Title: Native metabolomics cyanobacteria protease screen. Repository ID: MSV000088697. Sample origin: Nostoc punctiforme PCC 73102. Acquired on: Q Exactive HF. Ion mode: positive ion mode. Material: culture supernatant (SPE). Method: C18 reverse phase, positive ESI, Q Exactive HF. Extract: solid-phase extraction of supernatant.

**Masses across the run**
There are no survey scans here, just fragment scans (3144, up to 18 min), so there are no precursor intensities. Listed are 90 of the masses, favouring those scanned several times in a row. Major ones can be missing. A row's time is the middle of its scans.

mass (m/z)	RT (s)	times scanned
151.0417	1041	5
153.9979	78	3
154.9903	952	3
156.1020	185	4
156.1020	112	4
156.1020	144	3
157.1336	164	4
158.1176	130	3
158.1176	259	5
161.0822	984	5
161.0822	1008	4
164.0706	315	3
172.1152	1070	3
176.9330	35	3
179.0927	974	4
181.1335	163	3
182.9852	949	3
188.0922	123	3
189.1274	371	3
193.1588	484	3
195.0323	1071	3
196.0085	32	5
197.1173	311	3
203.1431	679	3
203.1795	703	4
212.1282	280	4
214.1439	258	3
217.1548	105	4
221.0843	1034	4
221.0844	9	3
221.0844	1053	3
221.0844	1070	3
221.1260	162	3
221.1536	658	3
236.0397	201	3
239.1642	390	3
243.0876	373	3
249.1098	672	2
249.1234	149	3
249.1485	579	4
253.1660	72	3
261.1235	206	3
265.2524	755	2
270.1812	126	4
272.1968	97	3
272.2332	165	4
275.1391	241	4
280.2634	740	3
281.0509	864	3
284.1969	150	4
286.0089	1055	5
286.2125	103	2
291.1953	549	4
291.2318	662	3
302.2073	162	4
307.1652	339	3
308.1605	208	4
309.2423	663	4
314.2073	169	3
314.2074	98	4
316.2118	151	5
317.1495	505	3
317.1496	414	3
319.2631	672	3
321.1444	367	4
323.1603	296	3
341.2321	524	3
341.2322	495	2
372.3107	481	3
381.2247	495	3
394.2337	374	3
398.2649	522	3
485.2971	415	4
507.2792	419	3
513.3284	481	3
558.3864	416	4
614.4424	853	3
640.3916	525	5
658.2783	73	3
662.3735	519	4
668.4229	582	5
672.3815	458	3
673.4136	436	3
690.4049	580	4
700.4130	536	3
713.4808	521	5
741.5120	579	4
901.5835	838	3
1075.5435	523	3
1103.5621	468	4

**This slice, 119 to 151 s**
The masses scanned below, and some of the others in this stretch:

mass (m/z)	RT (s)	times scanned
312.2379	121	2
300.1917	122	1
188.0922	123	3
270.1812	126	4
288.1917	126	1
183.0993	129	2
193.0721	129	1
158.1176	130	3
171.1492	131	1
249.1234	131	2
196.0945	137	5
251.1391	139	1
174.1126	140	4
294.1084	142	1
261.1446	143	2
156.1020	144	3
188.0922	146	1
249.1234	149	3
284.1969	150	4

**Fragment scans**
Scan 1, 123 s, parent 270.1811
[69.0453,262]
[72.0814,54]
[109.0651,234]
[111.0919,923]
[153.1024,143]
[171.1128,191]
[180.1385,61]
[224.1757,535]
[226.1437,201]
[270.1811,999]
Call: Composition C13H24N3O3+; not identified further. Likely class: Carboxylic acids and derivatives.
Peaks: 69.0453 = C3H5N2+; 72.0814 = C4H10N+; 109.0651 = C7H9O+; 111.0919 = C6H11N2+; 153.1024 = C8H13N2O+; 171.1128 = C8H15N2O2+ loss of C5H9NO; 180.1385 = C11H18NO+ loss of C2H6N2O2; 224.1757 = C12H22N3O+ loss of CH2O2; 226.1437 = C12H20NO3+ loss of CH4N2; 270.1811 = C13H24N3O3+ precursor

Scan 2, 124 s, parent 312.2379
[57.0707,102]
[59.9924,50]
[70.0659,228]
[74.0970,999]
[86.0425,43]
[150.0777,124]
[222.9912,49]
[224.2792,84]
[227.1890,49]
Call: Fragments with one fitting formula: 74.0970 C4H12N+.

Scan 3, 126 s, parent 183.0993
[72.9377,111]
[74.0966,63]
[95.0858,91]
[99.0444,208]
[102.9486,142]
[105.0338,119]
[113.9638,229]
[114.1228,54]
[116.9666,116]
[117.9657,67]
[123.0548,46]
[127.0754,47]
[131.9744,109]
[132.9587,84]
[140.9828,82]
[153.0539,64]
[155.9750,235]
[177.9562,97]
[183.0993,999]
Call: Fragments with one fitting formula: 127.0754 C7H11O2+, 74.0966 C4H12N+.

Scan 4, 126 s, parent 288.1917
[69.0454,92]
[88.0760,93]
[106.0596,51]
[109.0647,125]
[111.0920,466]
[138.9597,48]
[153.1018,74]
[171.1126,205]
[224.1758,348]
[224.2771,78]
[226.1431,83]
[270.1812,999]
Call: Ion formula probably C13H26N3O4+.
Peaks: 69.0454 = C3H5N2+; 88.0760 = C4H10NO+; 109.0647 = C7H9O+; 111.0920 = C6H11N2+; 153.1018 = C8H13N2O+; 171.1126 = C8H15N2O2+; 224.1758 = C12H22N3O+ loss of CH2O2 + H2O; 270.1812 = C13H24N3O3+ loss of H2O

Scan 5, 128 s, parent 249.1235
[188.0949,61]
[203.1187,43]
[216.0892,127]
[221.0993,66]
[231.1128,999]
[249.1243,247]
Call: Likely formula C13H16N2O3 ([M+H]+, ion C13H17N2O3+).
Peaks: 203.1187 = C12H15N2O+ loss of CH2O2; 216.0892 = C12H12N2O2+•; 231.1128 = C13H15N2O2+ loss of H2O; 249.1243 = C13H17N2O3+ precursor

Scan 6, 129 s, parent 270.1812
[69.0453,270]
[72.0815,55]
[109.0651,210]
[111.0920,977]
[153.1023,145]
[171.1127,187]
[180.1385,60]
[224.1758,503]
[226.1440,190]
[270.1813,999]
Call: Composition C13H24N3O3+; not identified further. Likely class: Carboxylic acids and derivatives.
Peaks: 69.0453 = C3H5N2+; 72.0815 = C4H10N+; 109.0651 = C7H9O+; 111.0920 = C6H11N2+; 153.1023 = C8H13N2O+; 171.1127 = C8H15N2O2+ loss of C5H9NO; 180.1385 = C11H18NO+ loss of C2H6N2O2; 224.1758 = C12H22N3O+ loss of CH2O2; 226.1440 = C12H20NO3+ loss of CH4N2; 270.1813 = C13H24N3O3+ precursor

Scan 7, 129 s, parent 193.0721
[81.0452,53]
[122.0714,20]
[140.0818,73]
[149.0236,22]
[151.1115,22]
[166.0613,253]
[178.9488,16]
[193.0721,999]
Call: Composition C8H9N4O2+; not identified further.
Candidates for C8H8N4O2 [M+H]+, with the chance of each: 6,7-dimethyl-1H-pteridine-2,4-dione, Cc1nc2[nH]c(=O)[nH]c(=O)c2nc1C (23%); 7,8-dimethylpteridine-2,4-dione, Cc1cnc2c(=O)[nH]c(=O)nc-2n1C (16%); 1,6-dimethylpteridine-2,4-dione, Cc1cnc2c(n1)c(=O)[nH]c(=O)n2C (3%); Cc1cn(C)c2nc(=O)[nH]c(=O)c-2n1 (in silico) (3%); something else (55%)
Peaks: 81.0452 = C4H5N2+; 122.0714 = C6H8N3+ loss of C2HNO2; 166.0613 = C7H8N3O2+ loss of HCN; 193.0721 = C8H9N4O2+ precursor

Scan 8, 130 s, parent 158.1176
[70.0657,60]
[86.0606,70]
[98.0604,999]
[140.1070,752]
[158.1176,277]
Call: Likely formula C8H15NO2 ([M+H]+, ion C8H16NO2+). Likely class: Pyrrolidines.
Candidates for C8H15NO2 [M+H]+, with the chance of each: 1-(4-hydroxybutyl)pyrrolidin-2-one, O=C1CCCN1CCCCO (43%); something else (57%)
Peaks: 70.0657 = C4H8N+ loss of C4H8O2; 86.0606 = C4H8NO+ loss of C4H8O; 98.0604 = C5H8NO+ loss of C3H8O; 140.1070 = C8H14NO+ loss of H2O; 158.1176 = C8H16NO2+ precursor

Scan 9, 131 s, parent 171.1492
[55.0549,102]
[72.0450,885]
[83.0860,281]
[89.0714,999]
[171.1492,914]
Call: Likely formula C9H18N2O ([M+H]+, ion C9H19N2O+).
Candidates for C9H18N2O [M+H]+, with the chance of each: 3-Cyclohexyl-1,1-dimethylurea, CN(C)C(=O)NC1CCCCC1 (28%); something else (72%)
Peaks: 55.0549 = C4H7+; 72.0450 = C3H6NO+ loss of C6H13N; 83.0860 = C6H11+ loss of C3H8N2O; 89.0714 = C3H9N2O+ loss of C6H10; 171.1492 = C9H19N2O+ precursor

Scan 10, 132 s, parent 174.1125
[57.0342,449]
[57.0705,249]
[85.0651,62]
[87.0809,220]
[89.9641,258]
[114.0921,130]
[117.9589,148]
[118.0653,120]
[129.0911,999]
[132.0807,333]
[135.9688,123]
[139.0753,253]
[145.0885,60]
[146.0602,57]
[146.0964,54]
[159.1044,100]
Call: Composition C8H16NO3+; not identified further.
Peaks: 57.0342 = C3H5O+; 57.0705 = C4H9+; 85.0651 = C5H9O+ loss of C3H7NO2; 87.0809 = C5H11O+ loss of C3H5NO2; 114.0921 = C6H12NO+ loss of C2H4O2; 129.0911 = C7H13O2+ loss of CH3NO; 139.0753 = C8H11O2+ loss of H2O + NH3

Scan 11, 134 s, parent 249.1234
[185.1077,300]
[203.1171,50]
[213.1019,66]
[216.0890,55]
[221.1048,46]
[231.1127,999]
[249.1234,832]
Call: Likely formula C13H16N2O3 ([M+H]+, ion C13H17N2O3+).
Candidates for C13H16N2O3 [M+H]+, with the chance of each: CC1=C(N2CC2)C(=O)C(CCO)=C(N2CC2)C1=O (7%); Cc1c(CO)c2c(n1C)C(=O)C=C(N(C)C)C2=O (7%); something else (86%)
Peaks: 185.1077 = C12H13N2+ loss of CH2O2 + H2O; 213.1019 = C13H13N2O+ loss of 2 H2O; 231.1127 = C13H15N2O2+ loss of H2O; 249.1234 = C13H17N2O3+ precursor

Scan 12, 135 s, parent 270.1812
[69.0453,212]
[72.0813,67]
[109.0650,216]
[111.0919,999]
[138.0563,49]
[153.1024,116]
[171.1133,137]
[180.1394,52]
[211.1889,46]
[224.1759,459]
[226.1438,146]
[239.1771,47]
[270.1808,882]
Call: Likely formula C13H23N3O3 ([M+H]+, ion C13H24N3O3+). Likely class: Carboxylic acids and derivatives.
Peaks: 69.0453 = C3H5N2+; 72.0813 = C4H10N+; 109.0650 = C7H9O+; 111.0919 = C6H11N2+; 153.1024 = C8H13N2O+; 171.1133 = C8H15N2O2+ loss of C5H9NO; 180.1394 = C11H18NO+ loss of C2H6N2O2; 224.1759 = C12H22N3O+ loss of CH2O2; 226.1438 = C12H20NO3+ loss of CH4N2; 270.1808 = C13H24N3O3+ precursor

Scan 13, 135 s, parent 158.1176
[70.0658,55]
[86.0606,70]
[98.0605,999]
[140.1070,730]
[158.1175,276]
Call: Likely formula C8H15NO2 ([M+H]+, ion C8H16NO2+). Likely class: Pyrrolidines.
Candidates for C8H15NO2 [M+H]+, with the chance of each: 1-(4-hydroxybutyl)pyrrolidin-2-one, O=C1CCCN1CCCCO (43%); something else (57%)
Peaks: 70.0658 = C4H8N+ loss of C4H8O2; 86.0606 = C4H8NO+ loss of C4H8O; 98.0605 = C5H8NO+ loss of C3H8O; 140.1070 = C8H14NO+ loss of H2O; 158.1175 = C8H16NO2+ precursor

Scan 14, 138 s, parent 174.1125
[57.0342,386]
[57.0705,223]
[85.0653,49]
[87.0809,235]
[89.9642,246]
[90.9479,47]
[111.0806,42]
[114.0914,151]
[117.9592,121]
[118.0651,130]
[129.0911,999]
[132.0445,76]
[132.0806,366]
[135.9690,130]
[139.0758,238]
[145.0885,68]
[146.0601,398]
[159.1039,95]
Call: Composition C8H16NO3+; not identified further.
Peaks: 57.0342 = C3H5O+; 57.0705 = C4H9+; 85.0653 = C5H9O+ loss of C3H7NO2; 87.0809 = C5H11O+ loss of C3H5NO2; 111.0806 = C7H11O+ loss of CH5NO2; 114.0914 = C6H12NO+ loss of C2H4O2; 129.0911 = C7H13O2+ loss of CH3NO; 139.0758 = C8H11O2+ loss of H2O + NH3

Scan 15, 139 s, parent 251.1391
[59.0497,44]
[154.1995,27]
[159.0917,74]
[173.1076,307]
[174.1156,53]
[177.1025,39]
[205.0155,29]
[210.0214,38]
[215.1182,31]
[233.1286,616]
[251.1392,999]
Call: Likely formula C13H18N2O3 ([M+H]+, ion C13H19N2O3+).
Candidates for C13H18N2O3 [M+H]+, with the chance of each: COC(=O)C=Cc1ncn(C)c1C=CC(C)(C)O (7%); OCC(O)CN1CCCC(=NO)c2ccccc21 (5%); Cc1cc2nc(CO)n(CC(O)CO)c2cc1C (in silico) (5%); 1-[2-(2,3-dihydroxypropylamino)phenyl]pyrrolidin-2-one, O=C1CCCN1c1ccccc1NCC(O)CO (3%); something else (80%)
Peaks: 59.0497 = C3H7O+; 159.0917 = C10H11N2+ loss of C3H8O3; 173.1076 = C11H13N2+ loss of C2H6O3; 177.1025 = C10H13N2O+ loss of C3H6O2; 215.1182 = C13H15N2O+ loss of 2 H2O; 233.1286 = C13H17N2O2+ loss of H2O; 251.1392 = C13H19N2O3+ precursor

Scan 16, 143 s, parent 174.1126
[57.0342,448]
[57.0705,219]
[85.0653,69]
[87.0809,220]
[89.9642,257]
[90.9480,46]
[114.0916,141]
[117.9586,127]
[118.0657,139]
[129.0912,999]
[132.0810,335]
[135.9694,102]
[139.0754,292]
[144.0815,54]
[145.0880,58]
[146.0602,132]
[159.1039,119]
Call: Composition C8H16NO3+; not identified further.
Peaks: 57.0342 = C3H5O+; 57.0705 = C4H9+; 85.0653 = C5H9O+ loss of C3H7NO2; 87.0809 = C5H11O+ loss of C3H5NO2; 114.0916 = C6H12NO+ loss of C2H4O2; 129.0912 = C7H13O2+ loss of CH3NO; 139.0754 = C8H11O2+ loss of H2O + NH3

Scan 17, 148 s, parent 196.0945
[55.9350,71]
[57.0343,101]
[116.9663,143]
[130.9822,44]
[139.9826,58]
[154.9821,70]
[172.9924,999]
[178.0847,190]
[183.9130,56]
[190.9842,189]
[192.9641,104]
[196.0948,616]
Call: Composition C8H15NNaO3+; not identified further. Another ion of the same compound would help confirm this. Some main peaks are unassigned, so the spectrum may be mixed.

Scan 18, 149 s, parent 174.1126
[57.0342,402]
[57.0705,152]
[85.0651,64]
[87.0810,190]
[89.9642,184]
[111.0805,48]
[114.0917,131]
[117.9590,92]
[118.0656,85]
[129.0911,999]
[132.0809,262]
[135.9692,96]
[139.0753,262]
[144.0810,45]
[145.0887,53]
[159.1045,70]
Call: Composition C8H16NO3+; not identified further.
Peaks: 57.0342 = C3H5O+; 57.0705 = C4H9+; 85.0651 = C5H9O+ loss of C3H7NO2; 87.0810 = C5H11O+ loss of C3H5NO2; 111.0805 = C7H11O+ loss of CH5NO2; 114.0917 = C6H12NO+ loss of C2H4O2; 129.0911 = C7H13O2+ loss of CH3NO; 139.0753 = C8H11O2+ loss of H2O + NH3

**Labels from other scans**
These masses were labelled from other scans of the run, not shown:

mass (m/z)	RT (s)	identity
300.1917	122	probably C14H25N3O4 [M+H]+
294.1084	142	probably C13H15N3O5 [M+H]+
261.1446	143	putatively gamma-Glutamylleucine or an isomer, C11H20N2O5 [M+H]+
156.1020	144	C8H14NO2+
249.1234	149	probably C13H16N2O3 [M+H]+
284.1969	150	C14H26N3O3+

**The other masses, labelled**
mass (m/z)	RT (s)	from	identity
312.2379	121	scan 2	not assigned
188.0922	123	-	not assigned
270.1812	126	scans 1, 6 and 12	probably C13H23N3O3 [M+H]+
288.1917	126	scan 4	tentatively C13H26N3O4+
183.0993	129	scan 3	not assigned
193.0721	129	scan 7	C8H9N4O2+
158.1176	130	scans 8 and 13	probably C8H15NO2 [M+H]+
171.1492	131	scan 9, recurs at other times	probably C9H18N2O [M+H]+ (perhaps background, or a peak's tail)
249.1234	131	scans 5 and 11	probably C13H16N2O3 [M+H]+
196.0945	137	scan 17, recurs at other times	probably C8H15NNaO3+ (the spectrum may be mixed) (perhaps background, or a peak's tail)
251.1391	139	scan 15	probably C13H18N2O3 [M+H]+
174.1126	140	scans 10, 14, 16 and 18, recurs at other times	C8H16NO3+ (perhaps background, or a peak's tail)
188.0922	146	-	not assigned